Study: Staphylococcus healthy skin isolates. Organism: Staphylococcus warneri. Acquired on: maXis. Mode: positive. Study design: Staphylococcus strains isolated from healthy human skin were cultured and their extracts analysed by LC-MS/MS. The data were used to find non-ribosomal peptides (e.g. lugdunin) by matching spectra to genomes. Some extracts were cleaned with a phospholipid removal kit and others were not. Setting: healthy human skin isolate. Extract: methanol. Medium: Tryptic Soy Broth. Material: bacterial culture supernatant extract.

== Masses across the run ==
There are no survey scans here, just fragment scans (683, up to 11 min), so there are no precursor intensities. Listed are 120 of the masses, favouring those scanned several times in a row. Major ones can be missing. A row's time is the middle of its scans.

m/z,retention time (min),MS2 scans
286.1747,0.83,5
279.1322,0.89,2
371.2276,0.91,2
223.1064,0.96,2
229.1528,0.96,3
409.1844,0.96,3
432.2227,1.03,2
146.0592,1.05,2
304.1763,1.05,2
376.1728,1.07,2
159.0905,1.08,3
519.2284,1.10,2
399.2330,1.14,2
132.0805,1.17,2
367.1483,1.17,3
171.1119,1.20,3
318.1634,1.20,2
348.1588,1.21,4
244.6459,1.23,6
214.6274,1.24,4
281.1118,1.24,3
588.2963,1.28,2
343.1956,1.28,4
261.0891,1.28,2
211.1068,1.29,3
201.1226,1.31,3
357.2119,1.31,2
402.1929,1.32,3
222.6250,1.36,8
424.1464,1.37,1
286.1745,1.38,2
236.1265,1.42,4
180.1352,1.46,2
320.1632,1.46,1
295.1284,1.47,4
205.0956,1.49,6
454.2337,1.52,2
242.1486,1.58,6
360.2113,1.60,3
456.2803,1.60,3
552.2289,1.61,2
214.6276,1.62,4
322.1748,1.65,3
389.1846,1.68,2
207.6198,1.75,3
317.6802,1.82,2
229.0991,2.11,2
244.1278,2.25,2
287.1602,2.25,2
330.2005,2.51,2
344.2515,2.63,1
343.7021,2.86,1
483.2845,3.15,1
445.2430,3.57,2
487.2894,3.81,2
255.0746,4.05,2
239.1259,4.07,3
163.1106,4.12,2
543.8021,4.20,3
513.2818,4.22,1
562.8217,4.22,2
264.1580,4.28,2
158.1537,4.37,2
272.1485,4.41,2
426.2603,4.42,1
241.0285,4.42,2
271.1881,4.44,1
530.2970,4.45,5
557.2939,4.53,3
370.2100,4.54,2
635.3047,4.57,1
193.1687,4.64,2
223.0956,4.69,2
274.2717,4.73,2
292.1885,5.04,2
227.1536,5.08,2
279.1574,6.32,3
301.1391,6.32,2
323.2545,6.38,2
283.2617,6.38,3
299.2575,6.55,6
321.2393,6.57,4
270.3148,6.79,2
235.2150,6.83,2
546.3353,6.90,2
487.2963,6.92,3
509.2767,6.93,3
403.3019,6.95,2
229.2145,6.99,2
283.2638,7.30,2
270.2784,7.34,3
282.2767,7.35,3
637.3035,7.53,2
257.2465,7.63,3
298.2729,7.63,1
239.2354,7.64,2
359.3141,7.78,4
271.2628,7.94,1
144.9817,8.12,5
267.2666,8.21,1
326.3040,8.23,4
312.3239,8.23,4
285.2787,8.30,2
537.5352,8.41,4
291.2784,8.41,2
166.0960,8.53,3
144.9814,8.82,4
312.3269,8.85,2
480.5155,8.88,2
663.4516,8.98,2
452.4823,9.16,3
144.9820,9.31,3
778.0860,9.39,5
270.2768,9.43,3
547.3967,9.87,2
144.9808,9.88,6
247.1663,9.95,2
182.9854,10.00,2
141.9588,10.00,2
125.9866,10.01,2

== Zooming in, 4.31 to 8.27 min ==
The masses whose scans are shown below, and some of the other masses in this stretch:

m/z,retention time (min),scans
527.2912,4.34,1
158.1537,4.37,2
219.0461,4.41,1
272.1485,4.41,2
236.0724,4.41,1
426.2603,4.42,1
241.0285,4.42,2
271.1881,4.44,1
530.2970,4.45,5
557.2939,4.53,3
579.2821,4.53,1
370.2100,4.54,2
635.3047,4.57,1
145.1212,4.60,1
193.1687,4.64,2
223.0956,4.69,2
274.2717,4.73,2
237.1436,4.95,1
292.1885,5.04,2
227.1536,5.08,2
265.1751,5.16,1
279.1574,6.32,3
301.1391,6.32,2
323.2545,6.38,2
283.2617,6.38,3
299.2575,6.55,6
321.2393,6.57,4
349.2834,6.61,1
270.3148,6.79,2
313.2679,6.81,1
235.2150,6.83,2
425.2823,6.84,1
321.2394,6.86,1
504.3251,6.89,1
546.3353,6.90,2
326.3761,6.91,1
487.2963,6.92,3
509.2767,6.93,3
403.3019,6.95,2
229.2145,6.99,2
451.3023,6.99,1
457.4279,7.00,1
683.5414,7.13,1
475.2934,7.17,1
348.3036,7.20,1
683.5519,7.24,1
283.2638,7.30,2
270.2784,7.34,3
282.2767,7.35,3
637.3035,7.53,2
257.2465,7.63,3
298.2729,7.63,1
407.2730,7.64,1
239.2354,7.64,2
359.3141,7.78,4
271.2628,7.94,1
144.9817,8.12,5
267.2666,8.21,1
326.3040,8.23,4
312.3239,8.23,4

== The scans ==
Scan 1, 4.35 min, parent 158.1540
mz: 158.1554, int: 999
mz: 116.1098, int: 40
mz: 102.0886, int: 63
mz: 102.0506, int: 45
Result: Best ion formula, uncertain: C9H20NO+.

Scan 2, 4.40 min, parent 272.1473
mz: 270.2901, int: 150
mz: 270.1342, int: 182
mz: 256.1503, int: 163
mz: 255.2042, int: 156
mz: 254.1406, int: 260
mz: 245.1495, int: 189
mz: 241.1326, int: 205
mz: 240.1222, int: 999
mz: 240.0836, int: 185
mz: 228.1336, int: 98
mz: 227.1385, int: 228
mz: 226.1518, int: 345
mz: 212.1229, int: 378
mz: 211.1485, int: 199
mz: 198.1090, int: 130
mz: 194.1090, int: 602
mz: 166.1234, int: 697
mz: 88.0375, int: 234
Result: Mass differences fit CH4O to 240.1222. Low-mass fragments fit 88.0375 C3H6NO2+. No confident formula. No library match.

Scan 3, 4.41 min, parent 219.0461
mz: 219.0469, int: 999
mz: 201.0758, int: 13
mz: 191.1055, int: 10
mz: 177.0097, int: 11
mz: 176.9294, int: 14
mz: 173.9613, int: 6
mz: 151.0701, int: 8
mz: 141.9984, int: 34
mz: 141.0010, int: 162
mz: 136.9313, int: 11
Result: [M+H]+ of C12H10O2S; best candidate, uncertain: Diphenylsulfone, O=S(=O)(c1ccccc1)c1ccccc1. Estimated probability 0.53.
Assigned peaks:
  141.0010: C6H5O2S+ loss of C6H6
  219.0469: C12H11O2S+ precursor
Candidates for C12H10O2S [M+H]+, with the chance of each:
  Diphenylsulfone, O=S(=O)(c1ccccc1)c1ccccc1 (0.53)
  other (0.47)

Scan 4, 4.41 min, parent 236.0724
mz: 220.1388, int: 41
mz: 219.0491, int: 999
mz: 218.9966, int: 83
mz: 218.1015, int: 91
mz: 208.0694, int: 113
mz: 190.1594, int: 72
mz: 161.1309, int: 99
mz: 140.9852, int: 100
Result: Comes out with scan 3, and the two masses fit one molecule, C12H10O2S, as [M+H]+ there and [M+NH4]+ here. So this ion is probably C12H14NO2S+.
Assigned peaks:
  219.0491: C12H11O2S+ loss of NH3

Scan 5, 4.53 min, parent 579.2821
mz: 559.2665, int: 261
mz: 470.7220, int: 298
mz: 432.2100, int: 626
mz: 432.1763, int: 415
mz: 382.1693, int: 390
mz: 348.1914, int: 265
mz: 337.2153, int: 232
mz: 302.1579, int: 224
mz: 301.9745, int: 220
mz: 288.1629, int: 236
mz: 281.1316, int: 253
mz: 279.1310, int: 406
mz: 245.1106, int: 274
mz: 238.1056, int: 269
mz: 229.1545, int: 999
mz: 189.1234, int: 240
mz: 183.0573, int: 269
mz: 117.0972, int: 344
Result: Best ion formula, uncertain: C29H40N4NaO7+. Another ion of the same compound would help confirm this. Estimated probability 0.58.

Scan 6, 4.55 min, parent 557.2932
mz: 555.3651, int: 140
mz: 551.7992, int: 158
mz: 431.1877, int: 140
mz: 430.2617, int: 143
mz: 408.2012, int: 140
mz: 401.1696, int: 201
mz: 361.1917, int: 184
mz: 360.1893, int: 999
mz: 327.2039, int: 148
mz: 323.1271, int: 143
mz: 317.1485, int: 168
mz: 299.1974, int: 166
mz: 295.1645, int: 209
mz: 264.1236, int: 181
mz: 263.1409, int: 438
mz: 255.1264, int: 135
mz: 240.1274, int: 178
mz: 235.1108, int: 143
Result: Ion C29H41N4O7+, likely [M+H]+ of C29H40N4O7; structure open. This scan alone may not settle the call. Estimated probability 0.70.
Assigned peaks:
  235.1108: C17H15O+
  255.1264: C14H15N4O+
  264.1236: C14H18NO4+
  295.1645: C15H23N2O4+
  360.1893: C19H26N3O4+
  408.2012: C21H30NO7+

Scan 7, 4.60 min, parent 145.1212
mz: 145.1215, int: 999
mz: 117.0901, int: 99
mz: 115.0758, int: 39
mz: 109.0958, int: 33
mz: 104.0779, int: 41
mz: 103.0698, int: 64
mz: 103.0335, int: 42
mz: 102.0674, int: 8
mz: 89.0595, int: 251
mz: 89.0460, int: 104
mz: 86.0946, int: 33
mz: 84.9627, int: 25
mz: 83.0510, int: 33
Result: Mass differences fit C2H4 to 117.0901, C4H8 to 89.0595. Low-mass fragments fit 89.0595 C4H9O2+. Possible markers: 89.0595 (polyethylene glycol unit). No confident formula. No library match.

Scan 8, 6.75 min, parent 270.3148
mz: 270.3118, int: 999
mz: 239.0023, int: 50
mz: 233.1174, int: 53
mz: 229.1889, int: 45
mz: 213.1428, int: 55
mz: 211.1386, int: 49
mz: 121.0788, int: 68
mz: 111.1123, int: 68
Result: Best ion formula, uncertain: C18H40N+.

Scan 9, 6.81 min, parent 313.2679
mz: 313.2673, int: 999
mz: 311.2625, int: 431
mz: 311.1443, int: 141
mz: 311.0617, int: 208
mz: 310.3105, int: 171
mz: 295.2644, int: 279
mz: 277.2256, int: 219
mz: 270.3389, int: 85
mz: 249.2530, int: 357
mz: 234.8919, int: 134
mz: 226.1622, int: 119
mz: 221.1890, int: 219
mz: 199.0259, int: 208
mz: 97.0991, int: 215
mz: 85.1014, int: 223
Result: Mass differences fit CH2O2 + H2O to 249.2530. Low-mass fragments fit 85.1014 C6H13+. No confident formula. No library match.

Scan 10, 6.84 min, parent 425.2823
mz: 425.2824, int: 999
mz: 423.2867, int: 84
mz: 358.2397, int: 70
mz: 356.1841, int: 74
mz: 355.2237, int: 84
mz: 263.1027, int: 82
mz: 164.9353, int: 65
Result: Best ion formula, uncertain: C22H42NaO6+. Another ion of the same compound would help confirm this.

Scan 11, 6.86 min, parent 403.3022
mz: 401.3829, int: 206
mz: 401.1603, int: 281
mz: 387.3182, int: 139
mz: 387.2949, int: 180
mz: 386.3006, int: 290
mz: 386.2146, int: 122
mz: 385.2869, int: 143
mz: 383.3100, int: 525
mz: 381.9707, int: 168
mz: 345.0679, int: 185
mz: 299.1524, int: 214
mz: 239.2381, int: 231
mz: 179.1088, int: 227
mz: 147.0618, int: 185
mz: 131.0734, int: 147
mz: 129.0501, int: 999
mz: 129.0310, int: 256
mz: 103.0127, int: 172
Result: Best ion formula, uncertain: C22H43O6+. This scan alone may not settle the call. Much of the strong signal is not assigned to this ion.

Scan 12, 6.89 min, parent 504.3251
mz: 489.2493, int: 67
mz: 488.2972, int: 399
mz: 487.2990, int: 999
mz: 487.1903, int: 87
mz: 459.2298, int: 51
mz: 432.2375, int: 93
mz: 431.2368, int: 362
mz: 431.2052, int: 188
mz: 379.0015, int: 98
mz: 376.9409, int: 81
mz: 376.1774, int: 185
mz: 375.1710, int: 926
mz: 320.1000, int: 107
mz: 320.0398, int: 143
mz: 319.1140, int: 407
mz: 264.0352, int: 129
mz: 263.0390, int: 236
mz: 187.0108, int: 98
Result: Best ion formula, uncertain: C29H47NO4P+. Estimated probability 0.57.
Assigned peaks:
  375.1710: C21H28O4P+
  431.2368: C25H36O4P+ loss of C4H11N
  487.2990: C29H44O4P+ loss of NH3
  488.2972: C28H43NO4P+ loss of CH4

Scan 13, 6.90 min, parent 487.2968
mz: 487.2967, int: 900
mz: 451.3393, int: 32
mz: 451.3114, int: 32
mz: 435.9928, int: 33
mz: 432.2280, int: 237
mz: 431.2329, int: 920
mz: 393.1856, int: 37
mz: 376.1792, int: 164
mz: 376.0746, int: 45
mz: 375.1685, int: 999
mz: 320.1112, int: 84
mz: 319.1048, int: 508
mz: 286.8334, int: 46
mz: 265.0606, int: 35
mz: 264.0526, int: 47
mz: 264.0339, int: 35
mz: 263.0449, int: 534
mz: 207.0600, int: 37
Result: [M+H]+ of C29H43O4P; best candidate, uncertain: CC(C)(C)c1cc2c(c(C(C)(C)C)c1)OP(=O)(O)Oc1c(cc(C(C)(C)C)cc1C(C)(C)C)C2. Estimated probability 0.54. Likely class: Organic phosphoric acids and derivatives.
Assigned peaks:
  263.0449: C13H12O4P+
  375.1685: C21H28O4P+
  431.2329: C25H36O4P+ loss of C4H8
  487.2967: C29H44O4P+ precursor
Candidates for C29H43O4P [M+H]+, with the chance of each:
  CC(C)(C)c1cc2c(c(C(C)(C)C)c1)OP(=O)(O)Oc1c(cc(C(C)(C)C)cc1C(C)(C)C)C2 (0.54)
  COP1(=O)Oc2c(cc(C(C)(C)C)cc2C(C)(C)C)-c2cc(C(C)(C)C)cc(C(C)(C)C)c2O1 (0.03)
  CC(C)(C)c1cc(C(C)(C)C)c2cc1Cc1cc(c(C(C)(C)C)cc1C(C)(C)C)OP(=O)(O)O2 (0.03)
  other (0.40)

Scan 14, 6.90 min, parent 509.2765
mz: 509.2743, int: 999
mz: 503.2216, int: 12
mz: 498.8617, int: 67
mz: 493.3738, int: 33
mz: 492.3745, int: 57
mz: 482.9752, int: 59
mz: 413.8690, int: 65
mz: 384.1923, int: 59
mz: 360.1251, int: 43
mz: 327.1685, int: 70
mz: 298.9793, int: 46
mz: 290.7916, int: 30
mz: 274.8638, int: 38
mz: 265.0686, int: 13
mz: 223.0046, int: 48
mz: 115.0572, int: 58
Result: Elutes with scan 13, and together they fit one molecule, C29H43O4P, as [M+H]+ there and [M+Na]+ here. So this ion is probably C29H43NaO4P+.

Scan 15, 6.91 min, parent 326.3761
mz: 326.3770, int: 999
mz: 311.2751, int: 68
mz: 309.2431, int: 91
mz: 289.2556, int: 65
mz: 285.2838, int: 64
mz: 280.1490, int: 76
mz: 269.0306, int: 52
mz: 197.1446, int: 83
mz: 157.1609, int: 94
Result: Best ion formula, uncertain: C22H48N+. This scan alone may not settle the call.

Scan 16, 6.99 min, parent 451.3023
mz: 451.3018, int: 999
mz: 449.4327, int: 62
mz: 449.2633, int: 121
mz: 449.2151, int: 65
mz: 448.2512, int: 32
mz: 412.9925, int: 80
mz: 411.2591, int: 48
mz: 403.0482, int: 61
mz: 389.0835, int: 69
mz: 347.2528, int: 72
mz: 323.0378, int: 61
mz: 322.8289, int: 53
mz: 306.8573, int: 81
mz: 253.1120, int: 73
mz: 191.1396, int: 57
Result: Best ion formula, uncertain: C24H44NaO6+. Another ion of the same compound would help confirm this.

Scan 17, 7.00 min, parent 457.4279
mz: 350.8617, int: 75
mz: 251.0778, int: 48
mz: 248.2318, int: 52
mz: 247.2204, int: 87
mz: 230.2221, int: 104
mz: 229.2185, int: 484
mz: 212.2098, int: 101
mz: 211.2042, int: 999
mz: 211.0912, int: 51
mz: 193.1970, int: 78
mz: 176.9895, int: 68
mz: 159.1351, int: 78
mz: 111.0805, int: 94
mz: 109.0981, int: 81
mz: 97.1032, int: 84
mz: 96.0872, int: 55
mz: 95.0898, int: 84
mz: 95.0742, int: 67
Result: Best ion formula, uncertain: C28H57O4+. Another ion of the same compound would help confirm this. Estimated probability 0.72.
Assigned peaks:
  111.0805: C7H11O+
  193.1970: C14H25+
  211.2042: C14H27O+
  229.2185: C14H29O2+

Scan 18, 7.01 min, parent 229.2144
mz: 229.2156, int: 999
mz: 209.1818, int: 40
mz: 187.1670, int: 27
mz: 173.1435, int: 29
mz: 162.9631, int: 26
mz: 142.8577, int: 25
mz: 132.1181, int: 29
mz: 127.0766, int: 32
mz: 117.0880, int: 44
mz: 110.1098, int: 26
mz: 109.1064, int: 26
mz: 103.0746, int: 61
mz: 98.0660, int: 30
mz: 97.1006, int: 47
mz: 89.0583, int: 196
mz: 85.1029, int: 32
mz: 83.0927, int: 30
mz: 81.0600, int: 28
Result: Ion C14H29O2+, likely [M+H]+ of C14H28O2; structure open.

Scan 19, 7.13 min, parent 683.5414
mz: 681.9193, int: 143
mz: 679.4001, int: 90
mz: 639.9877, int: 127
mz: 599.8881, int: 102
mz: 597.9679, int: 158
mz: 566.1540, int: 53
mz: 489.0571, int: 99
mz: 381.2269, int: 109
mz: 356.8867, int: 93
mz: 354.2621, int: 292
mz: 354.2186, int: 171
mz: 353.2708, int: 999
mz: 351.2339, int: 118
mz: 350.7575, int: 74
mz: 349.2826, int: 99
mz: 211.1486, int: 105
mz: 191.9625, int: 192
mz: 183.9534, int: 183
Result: Ion formula C38H76NaO8+; adduct and structure open. This scan alone may not settle the call.

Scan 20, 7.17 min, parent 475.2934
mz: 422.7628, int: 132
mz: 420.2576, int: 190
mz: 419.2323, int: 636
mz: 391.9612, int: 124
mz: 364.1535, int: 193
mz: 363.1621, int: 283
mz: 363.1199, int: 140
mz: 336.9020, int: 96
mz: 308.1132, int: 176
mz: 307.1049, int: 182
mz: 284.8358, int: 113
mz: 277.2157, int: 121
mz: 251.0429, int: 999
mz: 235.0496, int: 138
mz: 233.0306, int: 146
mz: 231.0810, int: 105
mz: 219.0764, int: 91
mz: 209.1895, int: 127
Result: Mass differences fit C4H8 to 419.2323. Formula candidates: C30H39N2O3+ 0.13. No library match.

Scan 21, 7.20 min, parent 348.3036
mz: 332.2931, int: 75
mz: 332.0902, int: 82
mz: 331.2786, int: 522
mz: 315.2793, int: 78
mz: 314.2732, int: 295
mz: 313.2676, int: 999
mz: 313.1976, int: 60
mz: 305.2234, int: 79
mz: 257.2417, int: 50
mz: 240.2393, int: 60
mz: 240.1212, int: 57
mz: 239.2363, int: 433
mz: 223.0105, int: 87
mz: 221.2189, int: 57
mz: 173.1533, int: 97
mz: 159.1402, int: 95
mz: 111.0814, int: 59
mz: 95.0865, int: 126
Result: Mass differences fit NH3 to 331.2786, H2O + NH3 to 313.2676. Low-mass fragments fit 95.0865 C7H11+. No confident formula. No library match.

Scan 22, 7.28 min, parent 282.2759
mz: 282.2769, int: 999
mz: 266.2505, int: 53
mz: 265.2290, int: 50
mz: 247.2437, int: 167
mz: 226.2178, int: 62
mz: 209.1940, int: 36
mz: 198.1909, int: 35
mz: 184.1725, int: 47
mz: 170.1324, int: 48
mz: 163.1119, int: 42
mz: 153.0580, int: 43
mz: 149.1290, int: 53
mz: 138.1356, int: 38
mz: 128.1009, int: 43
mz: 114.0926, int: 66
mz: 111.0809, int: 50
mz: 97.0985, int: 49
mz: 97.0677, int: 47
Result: Ion formula C18H36NO+; adduct and structure open. This scan alone may not settle the call.

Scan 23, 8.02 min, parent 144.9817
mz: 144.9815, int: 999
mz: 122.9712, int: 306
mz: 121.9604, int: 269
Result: Ion formula C5H2N2NaS+; adduct and structure open. This scan alone may not settle the call.

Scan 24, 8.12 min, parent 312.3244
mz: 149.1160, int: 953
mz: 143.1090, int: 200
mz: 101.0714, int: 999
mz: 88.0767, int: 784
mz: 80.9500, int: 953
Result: Low-mass fragments fit 101.0714 C4H9N2O+, 88.0767 C4H10NO+. No confident formula. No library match.

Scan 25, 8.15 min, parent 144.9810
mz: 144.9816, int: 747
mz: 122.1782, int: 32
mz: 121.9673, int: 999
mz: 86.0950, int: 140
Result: Best ion formula, uncertain: C5H2N2NaS+. This scan alone may not settle the call. Much of the strong signal is not assigned to this ion.

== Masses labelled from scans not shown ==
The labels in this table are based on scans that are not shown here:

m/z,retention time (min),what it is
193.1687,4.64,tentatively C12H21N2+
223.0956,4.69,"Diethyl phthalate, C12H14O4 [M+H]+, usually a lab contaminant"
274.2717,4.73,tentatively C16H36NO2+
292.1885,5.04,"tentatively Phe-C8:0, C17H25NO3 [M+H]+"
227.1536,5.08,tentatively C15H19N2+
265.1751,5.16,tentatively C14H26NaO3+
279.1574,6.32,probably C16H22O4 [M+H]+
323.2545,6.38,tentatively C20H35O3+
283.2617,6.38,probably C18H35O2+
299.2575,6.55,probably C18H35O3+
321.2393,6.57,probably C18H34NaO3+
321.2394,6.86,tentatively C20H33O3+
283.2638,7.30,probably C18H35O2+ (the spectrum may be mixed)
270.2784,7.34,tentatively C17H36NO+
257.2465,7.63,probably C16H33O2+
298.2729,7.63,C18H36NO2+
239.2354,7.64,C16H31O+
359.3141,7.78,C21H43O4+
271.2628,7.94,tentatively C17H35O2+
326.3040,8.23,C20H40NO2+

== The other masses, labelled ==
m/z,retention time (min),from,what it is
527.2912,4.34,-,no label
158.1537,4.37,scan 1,tentatively C9H20NO+
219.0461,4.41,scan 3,"tentatively Diphenylsulfone, C12H10O2S [M+H]+, usually a lab contaminant"
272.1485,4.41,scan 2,no label
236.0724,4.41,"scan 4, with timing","probably [M+NH4]+ of the molecule that gives 219.0461 (tentatively Diphenylsulfone), usually a lab contaminant"
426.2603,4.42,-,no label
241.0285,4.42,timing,"probably [M+Na]+ of the molecule that gives 219.0461 (tentatively Diphenylsulfone), usually a lab contaminant"
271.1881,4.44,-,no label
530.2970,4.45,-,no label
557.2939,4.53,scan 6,probably C29H40N4O7 [M+H]+
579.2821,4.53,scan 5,tentatively C29H40N4NaO7+
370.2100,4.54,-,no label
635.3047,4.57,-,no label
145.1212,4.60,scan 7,no label
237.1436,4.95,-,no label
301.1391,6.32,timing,probably [M+Na]+ of the molecule that gives 279.1574 (C16H22O4)
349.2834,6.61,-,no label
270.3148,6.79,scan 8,tentatively C18H40N+
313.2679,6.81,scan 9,no label
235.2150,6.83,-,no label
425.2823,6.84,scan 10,tentatively C22H42NaO6+
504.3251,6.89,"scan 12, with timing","probably [M+NH4]+ of the molecule that gives 487.2963 (C29H43O4P), usually a lab contaminant"
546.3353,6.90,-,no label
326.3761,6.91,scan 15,tentatively C22H48N+
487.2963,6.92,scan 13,"tentatively CC(C)(C)c1cc2c(c(C(C)(C)C)c1)OP(=O)(O)Oc1c(cc(C(C)(C)C)cc1C(C)(C)C)C2, C29H43O4P [M+H]+, usually a lab contaminant"
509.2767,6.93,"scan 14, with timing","probably [M+Na]+ of the molecule that gives 487.2963 (C29H43O4P), usually a lab contaminant"
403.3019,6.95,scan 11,tentatively C22H43O6+ (the spectrum may be mixed)
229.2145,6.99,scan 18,probably C14H28O2 [M+H]+
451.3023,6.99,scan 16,tentatively C24H44NaO6+
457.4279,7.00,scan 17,tentatively C28H57O4+
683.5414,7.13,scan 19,probably C38H76NaO8+
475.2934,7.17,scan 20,no label
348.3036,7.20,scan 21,no label
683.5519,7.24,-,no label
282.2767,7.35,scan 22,probably C18H36NO+
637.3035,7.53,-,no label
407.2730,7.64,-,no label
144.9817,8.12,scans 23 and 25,probably C5H2N2NaS+
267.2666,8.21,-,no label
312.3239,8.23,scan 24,no label

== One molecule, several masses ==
- At 4.41 min, 3 masses probably come from one molecule, tentatively Diphenylsulfone (C12H10O2S), usually a lab contaminant: 219.0461 [M+H]+, 241.0285 [M+Na]+ and 236.0724 [M+NH4]+.
- At 6.32 min, 2 masses probably come from one molecule, C16H22O4: 279.1574 [M+H]+ and 301.1391 [M+Na]+.
- At 6.92 min, 3 masses probably come from one molecule, tentatively CC(C)(C)c1cc2c(c(C(C)(C)C)c1)OP(=O)(O)Oc1c(cc(C(C)(C)C)cc1C(C)(C)C)C2 (C29H43O4P), usually a lab contaminant: 487.2963 [M+H]+, 509.2767 [M+Na]+ and 504.3251 [M+NH4]+.